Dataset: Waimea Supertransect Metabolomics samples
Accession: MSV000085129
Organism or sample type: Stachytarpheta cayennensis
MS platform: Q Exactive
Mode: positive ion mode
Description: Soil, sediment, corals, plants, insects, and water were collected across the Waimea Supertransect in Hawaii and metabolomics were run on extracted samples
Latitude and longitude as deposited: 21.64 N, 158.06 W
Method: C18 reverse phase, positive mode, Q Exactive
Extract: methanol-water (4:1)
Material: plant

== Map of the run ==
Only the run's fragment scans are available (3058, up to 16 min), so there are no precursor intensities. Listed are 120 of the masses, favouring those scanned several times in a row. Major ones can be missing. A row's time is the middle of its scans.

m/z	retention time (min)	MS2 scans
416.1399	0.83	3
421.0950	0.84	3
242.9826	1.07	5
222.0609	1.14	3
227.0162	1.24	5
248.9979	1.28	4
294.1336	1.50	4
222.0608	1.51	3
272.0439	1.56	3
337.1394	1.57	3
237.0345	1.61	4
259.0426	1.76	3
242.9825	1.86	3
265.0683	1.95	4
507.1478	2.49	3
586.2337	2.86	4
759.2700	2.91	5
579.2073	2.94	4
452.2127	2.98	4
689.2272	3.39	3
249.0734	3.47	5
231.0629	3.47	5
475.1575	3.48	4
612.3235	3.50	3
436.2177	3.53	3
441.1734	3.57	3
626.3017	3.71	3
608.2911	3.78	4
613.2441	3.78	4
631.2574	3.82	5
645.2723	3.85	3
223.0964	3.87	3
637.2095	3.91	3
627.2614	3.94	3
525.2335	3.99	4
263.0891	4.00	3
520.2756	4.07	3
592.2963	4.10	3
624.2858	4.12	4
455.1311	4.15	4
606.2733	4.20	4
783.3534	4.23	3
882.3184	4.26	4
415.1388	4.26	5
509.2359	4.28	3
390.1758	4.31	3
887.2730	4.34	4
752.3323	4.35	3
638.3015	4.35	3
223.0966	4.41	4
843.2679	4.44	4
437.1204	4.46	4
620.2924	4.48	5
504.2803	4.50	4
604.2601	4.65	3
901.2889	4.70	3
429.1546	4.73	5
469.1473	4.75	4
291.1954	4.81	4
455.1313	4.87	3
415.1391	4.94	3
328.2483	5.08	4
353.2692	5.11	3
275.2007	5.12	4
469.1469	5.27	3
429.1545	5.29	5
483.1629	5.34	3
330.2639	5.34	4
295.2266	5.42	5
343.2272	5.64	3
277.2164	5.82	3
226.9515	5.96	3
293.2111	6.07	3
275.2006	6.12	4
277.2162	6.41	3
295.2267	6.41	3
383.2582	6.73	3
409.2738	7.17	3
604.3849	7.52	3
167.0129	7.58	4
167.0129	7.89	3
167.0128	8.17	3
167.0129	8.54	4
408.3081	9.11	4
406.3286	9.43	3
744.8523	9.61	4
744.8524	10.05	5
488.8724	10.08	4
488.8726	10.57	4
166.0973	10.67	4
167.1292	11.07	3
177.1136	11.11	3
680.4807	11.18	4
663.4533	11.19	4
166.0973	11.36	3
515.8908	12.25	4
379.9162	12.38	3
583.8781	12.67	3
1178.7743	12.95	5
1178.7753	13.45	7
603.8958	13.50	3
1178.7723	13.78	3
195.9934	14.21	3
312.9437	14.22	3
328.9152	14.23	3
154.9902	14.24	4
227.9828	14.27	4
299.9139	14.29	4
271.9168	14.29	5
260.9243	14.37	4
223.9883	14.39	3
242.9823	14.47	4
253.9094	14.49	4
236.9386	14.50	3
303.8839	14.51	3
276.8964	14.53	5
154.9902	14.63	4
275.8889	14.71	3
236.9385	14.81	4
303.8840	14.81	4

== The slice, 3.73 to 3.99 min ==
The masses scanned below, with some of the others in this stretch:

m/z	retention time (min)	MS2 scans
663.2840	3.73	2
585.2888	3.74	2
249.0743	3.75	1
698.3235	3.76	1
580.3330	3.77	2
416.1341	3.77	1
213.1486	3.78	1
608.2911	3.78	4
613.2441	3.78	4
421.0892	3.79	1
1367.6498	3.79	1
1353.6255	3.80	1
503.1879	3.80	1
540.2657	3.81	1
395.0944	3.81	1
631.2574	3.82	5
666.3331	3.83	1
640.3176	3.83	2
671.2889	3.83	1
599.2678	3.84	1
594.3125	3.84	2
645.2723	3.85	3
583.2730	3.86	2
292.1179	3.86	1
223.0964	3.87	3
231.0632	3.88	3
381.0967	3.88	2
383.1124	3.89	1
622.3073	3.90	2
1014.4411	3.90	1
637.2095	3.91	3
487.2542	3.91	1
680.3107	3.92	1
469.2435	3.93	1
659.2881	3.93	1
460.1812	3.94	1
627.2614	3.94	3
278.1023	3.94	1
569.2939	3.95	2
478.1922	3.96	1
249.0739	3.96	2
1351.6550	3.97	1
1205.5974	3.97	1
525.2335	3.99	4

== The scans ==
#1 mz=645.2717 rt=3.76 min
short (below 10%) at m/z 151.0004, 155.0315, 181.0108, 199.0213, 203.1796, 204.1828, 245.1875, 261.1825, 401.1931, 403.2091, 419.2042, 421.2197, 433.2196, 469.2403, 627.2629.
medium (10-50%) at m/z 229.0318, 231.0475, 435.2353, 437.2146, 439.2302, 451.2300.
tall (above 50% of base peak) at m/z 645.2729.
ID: Likely formula C28H46O15 ([M+Na]+, ion C28H46NaO15+). This scan alone may not settle the call.
Peak assignments: 151.0004: C5H4NaO4+ | 155.0315: C5H8NaO4+ | 181.0108: C6H6NaO5+ | 199.0213: C6H8NaO6+ | 203.1796: C15H23+ | 229.0318: C7H10NaO7+ | 231.0475: C7H12NaO7+ | 245.1875: C15H26NaO+ | 261.1825: C15H26NaO2+ | 401.1931: C21H30NaO6+ | 403.2091: C21H32NaO6+ | 419.2042: C21H32NaO7+ | 421.2197: C21H34NaO7+ | 433.2196: C22H34NaO7+ | 435.2353: C22H36NaO7+ | 437.2146: C21H34NaO8+ | 439.2302: C21H36NaO8+ | 451.2300: C22H36NaO8+ | 627.2629: C28H44NaO14+ | 645.2729: C28H46NaO15+ precursor

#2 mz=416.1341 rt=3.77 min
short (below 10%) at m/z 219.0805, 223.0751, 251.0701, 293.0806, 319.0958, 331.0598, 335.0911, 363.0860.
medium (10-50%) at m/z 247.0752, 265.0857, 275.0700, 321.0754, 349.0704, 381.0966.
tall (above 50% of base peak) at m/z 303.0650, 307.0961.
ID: Likely formula C21H18O8 ([M+NH4]+, ion C21H22NO8+).
Chance of each structure for C21H18O8 [M+NH4]+: Auramycinone, COC(=O)C1c2cc3c(c(O)c2C(O)CC1(C)O)C(=O)c1c(O)cccc1C3=O, p=0.36 | COC(=O)C1(C)c2cc3c(c(O)c2C(O)CC1O)C(=O)c1c(O)cccc1C3=O, p=0.13 | COC(=O)C1c2cc3c(c(O)c2C(O)CC1CO)C(=O)c1c(O)cccc1C3=O, p=0.04 | something else, p=0.47
Peak assignments: 247.0752: C17H11O2+ | 251.0701: C16H11O3+ | 265.0857: C17H13O3+ | 275.0700: C18H11O3+ | 293.0806: C18H13O4+ | 303.0650: C19H11O4+ | 331.0598: C20H11O5+ | 335.0911: C20H15O5+ | 349.0704: C20H13O6+ | 381.0966: C21H17O7+

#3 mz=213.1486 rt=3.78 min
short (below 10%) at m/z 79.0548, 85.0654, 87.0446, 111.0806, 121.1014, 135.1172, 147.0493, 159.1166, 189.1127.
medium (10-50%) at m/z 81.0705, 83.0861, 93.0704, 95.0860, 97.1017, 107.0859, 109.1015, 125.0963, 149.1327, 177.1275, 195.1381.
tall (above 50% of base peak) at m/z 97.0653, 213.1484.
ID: Level 3: related to the [M+H-H2O]+ ion of Brassylic acid, O=C(O)CCCCCCCCCCCC(=O)O, with -CH2 (-14.0157 Da). Ion formula C12H21O3+. The scaffold is a hypothesis.
Peak assignments: 79.0548: C6H7+ | 81.0705: C6H9+ | 83.0861: C6H11+ | 85.0654: C5H9O+ | 87.0446: C4H7O2+ | 93.0704: C7H9+ | 95.0860: C7H11+ | 97.0653: C6H9O+ | 97.1017: C7H13+ | 107.0859: C8H11+ | 109.1015: C8H13+ | 111.0806: C7H11O+ | 121.1014: C9H13+ | 125.0963: C8H13O+ | 135.1172: C10H15+ | 149.1327: C11H17+ | 159.1166: C12H15+ | 177.1275: C12H17O+ | 195.1381: C12H19O2+ | 213.1484: C12H21O3+ precursor

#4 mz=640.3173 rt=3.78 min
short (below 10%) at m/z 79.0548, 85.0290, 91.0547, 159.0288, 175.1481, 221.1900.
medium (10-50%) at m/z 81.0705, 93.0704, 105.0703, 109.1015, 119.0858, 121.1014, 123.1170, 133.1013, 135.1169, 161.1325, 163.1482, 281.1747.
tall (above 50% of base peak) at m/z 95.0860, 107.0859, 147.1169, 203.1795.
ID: Comes out with scan 1, and together they fit one molecule, C28H46O15, as [M+Na]+ there and [M+NH4]+ here. That would make the ion C28H50NO15+.
Peak assignments: 79.0548: C6H7+ | 81.0705: C6H9+ | 85.0290: C4H5O2+ | 91.0547: C7H7+ | 93.0704: C7H9+ | 95.0860: C7H11+ | 105.0703: C8H9+ | 107.0859: C8H11+ | 109.1015: C8H13+ | 119.0858: C9H11+ | 121.1014: C9H13+ | 123.1170: C9H15+ | 133.1013: C10H13+ | 135.1169: C10H15+ | 147.1169: C11H15+ | 161.1325: C12H17+ | 163.1482: C12H19+ | 175.1481: C13H19+ | 203.1795: C15H23+ | 221.1900: C15H25O+ | 281.1747: C16H25O4+

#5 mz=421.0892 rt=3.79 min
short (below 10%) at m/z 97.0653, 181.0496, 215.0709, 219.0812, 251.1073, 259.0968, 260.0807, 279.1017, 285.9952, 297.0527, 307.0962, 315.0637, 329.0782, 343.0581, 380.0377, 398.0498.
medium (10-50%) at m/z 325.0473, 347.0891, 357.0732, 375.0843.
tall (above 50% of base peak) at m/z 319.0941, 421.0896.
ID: Elutes with scan 2, and the two masses fit one molecule, C21H18O8, as [M+NH4]+ there and [M+Na]+ here. That would make the ion C21H18NaO8+.
Peak assignments: 97.0653: C6H9O+ | 181.0496: C9H9O4+ | 215.0709: C13H11O3+ | 219.0812: C16H11O+ | 251.1073: C17H15O2+ | 259.0968: C15H15O4+ | 260.0807: C16H13NaO2+• | 279.1017: C18H15O3+ | 297.0527: C18H10NaO3+ | 315.0637: C18H12NaO4+ | 319.0941: C18H16NaO4+ | 329.0782: C19H14NaO4+ | 343.0581: C19H12NaO5+ | 347.0891: C19H16NaO5+ | 357.0732: C20H14NaO5+ | 375.0843: C20H16NaO6+ | 421.0896: C21H18NaO8+ precursor

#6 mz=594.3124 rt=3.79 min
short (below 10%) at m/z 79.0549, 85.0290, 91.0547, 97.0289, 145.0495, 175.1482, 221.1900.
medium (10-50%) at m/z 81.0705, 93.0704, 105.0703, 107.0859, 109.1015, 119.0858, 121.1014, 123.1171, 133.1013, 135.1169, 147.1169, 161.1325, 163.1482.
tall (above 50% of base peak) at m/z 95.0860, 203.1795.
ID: Likely formula C27H44O13 ([M+NH4]+, ion C27H48NO13+).
Peak assignments: 79.0549: C6H7+ | 81.0705: C6H9+ | 85.0290: C4H5O2+ | 91.0547: C7H7+ | 93.0704: C7H9+ | 95.0860: C7H11+ | 97.0289: C5H5O2+ | 105.0703: C8H9+ | 107.0859: C8H11+ | 109.1015: C8H13+ | 119.0858: C9H11+ | 121.1014: C9H13+ | 123.1171: C9H15+ | 133.1013: C10H13+ | 135.1169: C10H15+ | 145.0495: C6H9O4+ | 147.1169: C11H15+ | 161.1325: C12H17+ | 163.1482: C12H19+ | 175.1482: C13H19+ | 203.1795: C15H23+ | 221.1900: C15H25O+

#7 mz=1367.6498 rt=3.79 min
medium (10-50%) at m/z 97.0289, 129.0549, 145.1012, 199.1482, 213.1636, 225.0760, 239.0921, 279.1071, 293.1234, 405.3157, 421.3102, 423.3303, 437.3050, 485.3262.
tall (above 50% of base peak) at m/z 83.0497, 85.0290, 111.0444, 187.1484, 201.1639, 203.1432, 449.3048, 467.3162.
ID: Tentative composition C64H103O31+.
Peak assignments: 83.0497: C5H7O+ | 85.0290: C4H5O2+ | 97.0289: C5H5O2+ | 111.0444: C6H7O2+ | 129.0549: C6H9O3+ | 145.1012: C11H13+ | 187.1484: C14H19+ | 199.1482: C15H19+ | 201.1639: C15H21+ | 203.1432: C14H19O+ | 213.1636: C16H21+ | 225.0760: C11H13O5+ | 239.0921: C12H15O5+ | 279.1071: C11H19O8+ | 293.1234: C12H21O8+ | 405.3157: C29H41O+ | 421.3102: C29H41O2+ | 437.3050: C29H41O3+ | 449.3048: C30H41O3+ | 467.3162: C30H43O4+ | 485.3262: C30H45O5+

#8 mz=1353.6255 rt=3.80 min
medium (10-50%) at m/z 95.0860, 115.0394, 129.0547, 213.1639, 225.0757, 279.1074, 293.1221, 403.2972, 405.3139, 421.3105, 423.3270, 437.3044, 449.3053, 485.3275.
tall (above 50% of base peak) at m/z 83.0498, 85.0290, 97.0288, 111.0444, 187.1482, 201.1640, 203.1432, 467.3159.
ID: Tentative composition C63H101O31+.
Peak assignments: 83.0498: C5H7O+ | 85.0290: C4H5O2+ | 95.0860: C7H11+ | 97.0288: C5H5O2+ | 111.0444: C6H7O2+ | 115.0394: C5H7O3+ | 129.0547: C6H9O3+ | 187.1482: C14H19+ | 201.1640: C15H21+ | 203.1432: C14H19O+ | 213.1639: C16H21+ | 225.0757: C11H13O5+ | 279.1074: C11H19O8+ | 421.3105: C29H41O2+ | 423.3270: C29H43O2+ | 449.3053: C30H41O3+ | 467.3159: C30H43O4+ | 485.3275: C30H45O5+

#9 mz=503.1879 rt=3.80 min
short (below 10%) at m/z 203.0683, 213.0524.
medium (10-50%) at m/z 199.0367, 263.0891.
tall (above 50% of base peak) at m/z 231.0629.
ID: Tentative composition C24H32NaO10+.
Peak assignments: 199.0367: C10H8NaO3+ | 231.0629: C11H12NaO4+ | 263.0891: C12H16NaO5+

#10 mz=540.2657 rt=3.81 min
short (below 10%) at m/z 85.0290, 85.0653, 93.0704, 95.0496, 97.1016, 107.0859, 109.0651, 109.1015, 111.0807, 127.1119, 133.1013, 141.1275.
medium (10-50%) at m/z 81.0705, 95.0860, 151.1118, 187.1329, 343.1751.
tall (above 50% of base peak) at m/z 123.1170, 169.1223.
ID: Likely formula C23H38O13 ([M+NH4]+, ion C23H42NO13+).
Peak assignments: 81.0705: C6H9+ | 93.0704: C7H9+ | 95.0860: C7H11+ | 97.1016: C7H13+ | 109.1015: C8H13+ | 123.1170: C9H15+ | 133.1013: C10H13+ | 141.1275: C9H17O+ | 151.1118: C10H15O+ | 169.1223: C10H17O2+ | 187.1329: C10H19O3+ | 343.1751: C17H27O7+

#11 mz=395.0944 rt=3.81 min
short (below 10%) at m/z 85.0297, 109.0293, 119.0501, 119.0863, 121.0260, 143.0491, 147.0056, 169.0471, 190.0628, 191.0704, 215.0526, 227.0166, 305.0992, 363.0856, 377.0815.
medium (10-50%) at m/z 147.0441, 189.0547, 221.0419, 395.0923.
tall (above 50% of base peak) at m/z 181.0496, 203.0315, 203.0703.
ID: Tentative formulas, best first: C16H20NaO10+ 0.61. The first would be C16H20O10 as [M+Na]+. If C16H20NaO10+: assigned ions: 221.0419 C9H10NaO5+, 215.0526 C7H12NaO6+, 203.0703 C12H11O3+, 203.0315 C9H8NaO4+, 189.0547 C11H9O3+, 181.0496 C9H9O4+, 169.0471 C6H10NaO4+, 147.0441 C9H7O2+, 147.0056 C6H4NaO3+, 143.0491 C10H7O+.

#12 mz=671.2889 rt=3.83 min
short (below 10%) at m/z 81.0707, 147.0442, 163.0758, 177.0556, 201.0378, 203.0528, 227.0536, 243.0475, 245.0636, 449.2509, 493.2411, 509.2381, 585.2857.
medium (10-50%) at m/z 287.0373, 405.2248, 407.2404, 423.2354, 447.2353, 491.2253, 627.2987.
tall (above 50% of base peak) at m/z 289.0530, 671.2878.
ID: Likely formula C30H48O15 ([M+Na]+, ion C30H48NaO15+).
Peak assignments: 147.0442: C9H7O2+ | 203.0528: C6H12NaO6+ | 243.0475: C8H12NaO7+ | 245.0636: C8H14NaO7+ | 287.0373: C9H12NaO9+ | 289.0530: C9H14NaO9+ | 405.2248: C21H34NaO6+ | 407.2404: C21H36NaO6+ | 423.2354: C21H36NaO7+ | 447.2353: C23H36NaO7+ | 449.2509: C23H38NaO7+ | 491.2253: C24H36NaO9+ | 493.2411: C24H38NaO9+ | 509.2381: C24H38NaO10+ | 627.2987: C29H48NaO13+ | 671.2878: C30H48NaO15+ precursor

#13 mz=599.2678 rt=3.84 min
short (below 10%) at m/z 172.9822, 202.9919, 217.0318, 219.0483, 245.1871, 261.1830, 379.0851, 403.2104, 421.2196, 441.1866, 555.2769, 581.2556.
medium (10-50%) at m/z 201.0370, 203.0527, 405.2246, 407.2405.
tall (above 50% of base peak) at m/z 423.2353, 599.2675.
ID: Elutes with scan 6, and the two masses fit one molecule, C27H44O13, as [M+NH4]+ there and [M+Na]+ here. That would make the ion C27H44NaO13+.
Peak assignments: 201.0370: C6H10NaO6+ | 203.0527: C6H12NaO6+ | 261.1830: C15H26NaO2+ | 379.0851: C12H20NaO12+ | 405.2246: C21H34NaO6+ | 407.2405: C21H36NaO6+ | 421.2196: C21H34NaO7+ | 423.2353: C21H36NaO7+ | 599.2675: C27H44NaO13+ precursor

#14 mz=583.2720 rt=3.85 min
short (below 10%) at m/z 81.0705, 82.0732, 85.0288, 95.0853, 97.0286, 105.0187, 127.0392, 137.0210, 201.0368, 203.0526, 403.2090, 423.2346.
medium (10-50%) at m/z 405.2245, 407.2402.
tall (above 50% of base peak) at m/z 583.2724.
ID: Tentative composition C27H44NaO12+.
Peak assignments: 81.0705: C6H9+ | 201.0368: C6H10NaO6+ | 203.0526: C6H12NaO6+ | 403.2090: C21H32NaO6+ | 405.2245: C21H34NaO6+ | 407.2402: C21H36NaO6+ | 583.2724: C27H44NaO12+ precursor

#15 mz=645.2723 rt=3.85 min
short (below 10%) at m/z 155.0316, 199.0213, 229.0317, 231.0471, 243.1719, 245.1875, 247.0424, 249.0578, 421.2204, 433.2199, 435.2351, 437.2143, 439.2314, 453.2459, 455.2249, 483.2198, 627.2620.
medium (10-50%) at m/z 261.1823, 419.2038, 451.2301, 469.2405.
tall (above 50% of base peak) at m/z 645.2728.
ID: Likely formula C28H46O15 ([M+Na]+, ion C28H46NaO15+).
Peak assignments: 155.0316: C5H8NaO4+ | 199.0213: C6H8NaO6+ | 229.0317: C7H10NaO7+ | 243.1719: C15H24NaO+ | 245.1875: C15H26NaO+ | 247.0424: C7H12NaO8+ | 249.0578: C7H14NaO8+ | 261.1823: C15H26NaO2+ | 419.2038: C21H32NaO7+ | 421.2204: C21H34NaO7+ | 433.2199: C22H34NaO7+ | 435.2351: C22H36NaO7+ | 437.2143: C21H34NaO8+ | 439.2314: C21H36NaO8+ | 451.2301: C22H36NaO8+ | 453.2459: C22H38NaO8+ | 455.2249: C21H36NaO9+ | 469.2405: C22H38NaO9+ | 483.2198: C22H36NaO10+ | 627.2620: C28H44NaO14+ | 645.2728: C28H46NaO15+ precursor

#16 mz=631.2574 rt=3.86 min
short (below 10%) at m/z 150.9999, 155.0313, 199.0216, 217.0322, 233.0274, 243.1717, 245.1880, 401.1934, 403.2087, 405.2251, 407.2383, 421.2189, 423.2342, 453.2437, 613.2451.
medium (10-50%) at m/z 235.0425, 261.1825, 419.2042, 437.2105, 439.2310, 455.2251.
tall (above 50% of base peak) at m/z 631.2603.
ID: Likely formula C27H44O15 ([M+Na]+, ion C27H44NaO15+).
Peak assignments: 150.9999: C5H4NaO4+ | 155.0313: C5H8NaO4+ | 199.0216: C6H8NaO6+ | 217.0322: C6H10NaO7+ | 233.0274: C6H10NaO8+ | 235.0425: C6H12NaO8+ | 243.1717: C15H24NaO+ | 245.1880: C15H26NaO+ | 261.1825: C15H26NaO2+ | 401.1934: C21H30NaO6+ | 405.2251: C21H34NaO6+ | 419.2042: C21H32NaO7+ | 439.2310: C21H36NaO8+ | 455.2251: C21H36NaO9+ | 631.2603: C27H44NaO15+ precursor

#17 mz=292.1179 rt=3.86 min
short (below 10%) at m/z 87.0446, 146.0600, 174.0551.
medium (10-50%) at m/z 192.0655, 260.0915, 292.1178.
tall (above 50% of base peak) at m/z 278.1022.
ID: Likely formula C15H17NO5 ([M+H]+, ion C15H18NO5+).
Peak assignments: 174.0551: C10H8NO2+ | 192.0655: C10H10NO3+ | 260.0915: C14H14NO4+ | 278.1022: C14H16NO5+ | 292.1178: C15H18NO5+ precursor

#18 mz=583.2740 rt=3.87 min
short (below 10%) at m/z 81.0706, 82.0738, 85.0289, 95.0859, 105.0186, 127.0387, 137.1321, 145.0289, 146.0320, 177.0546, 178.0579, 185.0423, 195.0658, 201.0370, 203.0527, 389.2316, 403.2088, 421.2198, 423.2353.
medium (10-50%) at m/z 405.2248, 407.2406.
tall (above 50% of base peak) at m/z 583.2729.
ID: Tentative composition C27H44NaO12+. This scan alone may not settle the call.
Peak assignments: 81.0706: C6H9+ | 85.0289: C4H5O2+ | 127.0387: C6H7O3+ | 145.0289: C9H5O2+ | 177.0546: C10H9O3+ | 201.0370: C6H10NaO6+ | 203.0527: C6H12NaO6+ | 403.2088: C21H32NaO6+ | 405.2248: C21H34NaO6+ | 407.2406: C21H36NaO6+ | 421.2198: C21H34NaO7+ | 423.2353: C21H36NaO7+ | 583.2729: C27H44NaO12+ precursor

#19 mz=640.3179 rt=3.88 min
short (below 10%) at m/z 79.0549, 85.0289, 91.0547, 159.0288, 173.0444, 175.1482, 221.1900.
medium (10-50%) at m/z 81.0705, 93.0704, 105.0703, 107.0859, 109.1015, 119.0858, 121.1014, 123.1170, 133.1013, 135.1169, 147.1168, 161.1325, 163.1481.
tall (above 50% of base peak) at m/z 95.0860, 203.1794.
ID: Appears at about the same time as scan 1, and together they fit one molecule, C28H46O15, as [M+Na]+ there and [M+NH4]+ here. The ion is then C28H50NO15+.
Peak assignments: 79.0549: C6H7+ | 81.0705: C6H9+ | 85.0289: C4H5O2+ | 91.0547: C7H7+ | 93.0704: C7H9+ | 95.0860: C7H11+ | 105.0703: C8H9+ | 107.0859: C8H11+ | 109.1015: C8H13+ | 119.0858: C9H11+ | 121.1014: C9H13+ | 123.1170: C9H15+ | 133.1013: C10H13+ | 135.1169: C10H15+ | 147.1168: C11H15+ | 161.1325: C12H17+ | 163.1481: C12H19+ | 175.1482: C13H19+ | 203.1794: C15H23+ | 221.1900: C15H25O+

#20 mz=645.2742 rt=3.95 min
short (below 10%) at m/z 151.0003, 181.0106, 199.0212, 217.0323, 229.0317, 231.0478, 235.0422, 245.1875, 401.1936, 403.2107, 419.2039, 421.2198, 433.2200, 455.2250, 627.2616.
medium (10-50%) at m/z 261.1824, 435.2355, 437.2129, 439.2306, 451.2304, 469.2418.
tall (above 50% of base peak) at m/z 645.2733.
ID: Likely formula C28H46O15 ([M+Na]+, ion C28H46NaO15+).
Peak assignments: 151.0003: C5H4NaO4+ | 181.0106: C6H6NaO5+ | 199.0212: C6H8NaO6+ | 217.0323: C6H10NaO7+ | 229.0317: C7H10NaO7+ | 231.0478: C7H12NaO7+ | 235.0422: C6H12NaO8+ | 245.1875: C15H26NaO+ | 261.1824: C15H26NaO2+ | 401.1936: C21H30NaO6+ | 403.2107: C21H32NaO6+ | 419.2039: C21H32NaO7+ | 421.2198: C21H34NaO7+ | 433.2200: C22H34NaO7+ | 435.2355: C22H36NaO7+ | 439.2306: C21H36NaO8+ | 451.2304: C22H36NaO8+ | 455.2250: C21H36NaO9+ | 469.2418: C22H38NaO9+ | 645.2733: C28H46NaO15+ precursor

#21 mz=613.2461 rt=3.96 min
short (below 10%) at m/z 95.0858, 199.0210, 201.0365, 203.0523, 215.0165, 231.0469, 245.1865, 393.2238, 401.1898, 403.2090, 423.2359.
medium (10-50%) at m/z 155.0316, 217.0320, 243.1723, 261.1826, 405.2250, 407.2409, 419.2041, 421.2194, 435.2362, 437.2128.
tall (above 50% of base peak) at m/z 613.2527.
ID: Low-mass fragments fit 95.0858 C7H11+.

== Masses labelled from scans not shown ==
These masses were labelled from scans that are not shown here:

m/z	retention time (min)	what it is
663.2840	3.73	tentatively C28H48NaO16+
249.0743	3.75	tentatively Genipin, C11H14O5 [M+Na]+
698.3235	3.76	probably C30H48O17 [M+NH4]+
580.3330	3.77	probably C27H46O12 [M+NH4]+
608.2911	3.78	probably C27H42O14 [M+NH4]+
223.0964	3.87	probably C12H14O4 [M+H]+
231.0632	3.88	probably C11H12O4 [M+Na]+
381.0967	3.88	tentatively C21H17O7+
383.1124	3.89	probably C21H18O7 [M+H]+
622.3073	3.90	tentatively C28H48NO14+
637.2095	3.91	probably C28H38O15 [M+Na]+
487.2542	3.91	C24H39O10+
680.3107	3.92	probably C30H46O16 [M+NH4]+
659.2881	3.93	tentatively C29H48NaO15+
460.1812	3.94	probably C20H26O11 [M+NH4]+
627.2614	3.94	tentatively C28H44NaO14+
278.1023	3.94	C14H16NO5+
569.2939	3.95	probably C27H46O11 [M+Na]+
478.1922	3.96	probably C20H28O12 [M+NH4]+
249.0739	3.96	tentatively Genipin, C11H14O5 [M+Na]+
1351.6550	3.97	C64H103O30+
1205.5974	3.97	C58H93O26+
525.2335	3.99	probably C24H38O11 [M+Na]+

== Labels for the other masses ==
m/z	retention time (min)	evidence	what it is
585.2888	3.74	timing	probably [M+Na]+ of the molecule that gives 580.3330 (C27H46O12)
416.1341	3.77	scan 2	probably C21H18O8 [M+NH4]+
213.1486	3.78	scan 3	C12H21O3+
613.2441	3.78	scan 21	unassigned
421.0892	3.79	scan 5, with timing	probably [M+Na]+ of the molecule that gives 416.1341 (C21H18O8)
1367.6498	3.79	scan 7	tentatively C64H103O31+
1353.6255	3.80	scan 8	tentatively C63H101O31+
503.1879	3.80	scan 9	tentatively C24H32NaO10+
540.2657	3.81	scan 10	probably C23H38O13 [M+NH4]+
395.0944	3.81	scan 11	unassigned
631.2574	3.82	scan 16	probably C27H44O15 [M+Na]+
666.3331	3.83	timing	probably [M+NH4]+ of the molecule that gives 671.2889 (C30H48O15)
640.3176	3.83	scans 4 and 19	probably C28H46O15 [M+NH4]+
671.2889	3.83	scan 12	probably C30H48O15 [M+Na]+
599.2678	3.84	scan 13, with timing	probably [M+Na]+ of the molecule that gives 594.3125 (C27H44O13)
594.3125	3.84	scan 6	probably C27H44O13 [M+NH4]+
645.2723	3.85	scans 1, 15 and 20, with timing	probably [M+Na]+ of the molecule that gives 640.3176 (C28H46O15)
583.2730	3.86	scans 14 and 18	tentatively C27H44NaO12+
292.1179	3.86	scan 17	probably C15H17NO5 [M+H]+
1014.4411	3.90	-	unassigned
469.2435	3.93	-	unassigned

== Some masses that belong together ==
- At 3.77 min, 2 masses probably come from one molecule, C27H46O12: 580.3330 [M+NH4]+ and 585.2888 [M+Na]+.
- At 3.77 min, 2 masses probably come from one molecule, C21H18O8: 416.1341 [M+NH4]+ and 421.0892 [M+Na]+.
- At 3.83 min, 2 masses probably come from one molecule, C28H46O15: 640.3176 [M+NH4]+ and 645.2723 [M+Na]+.
- At 3.83 min, 2 masses probably come from one molecule, C30H48O15: 671.2889 [M+Na]+ and 666.3331 [M+NH4]+.
- At 3.84 min, 2 masses probably come from one molecule, C27H44O13: 594.3125 [M+NH4]+ and 599.2678 [M+Na]+.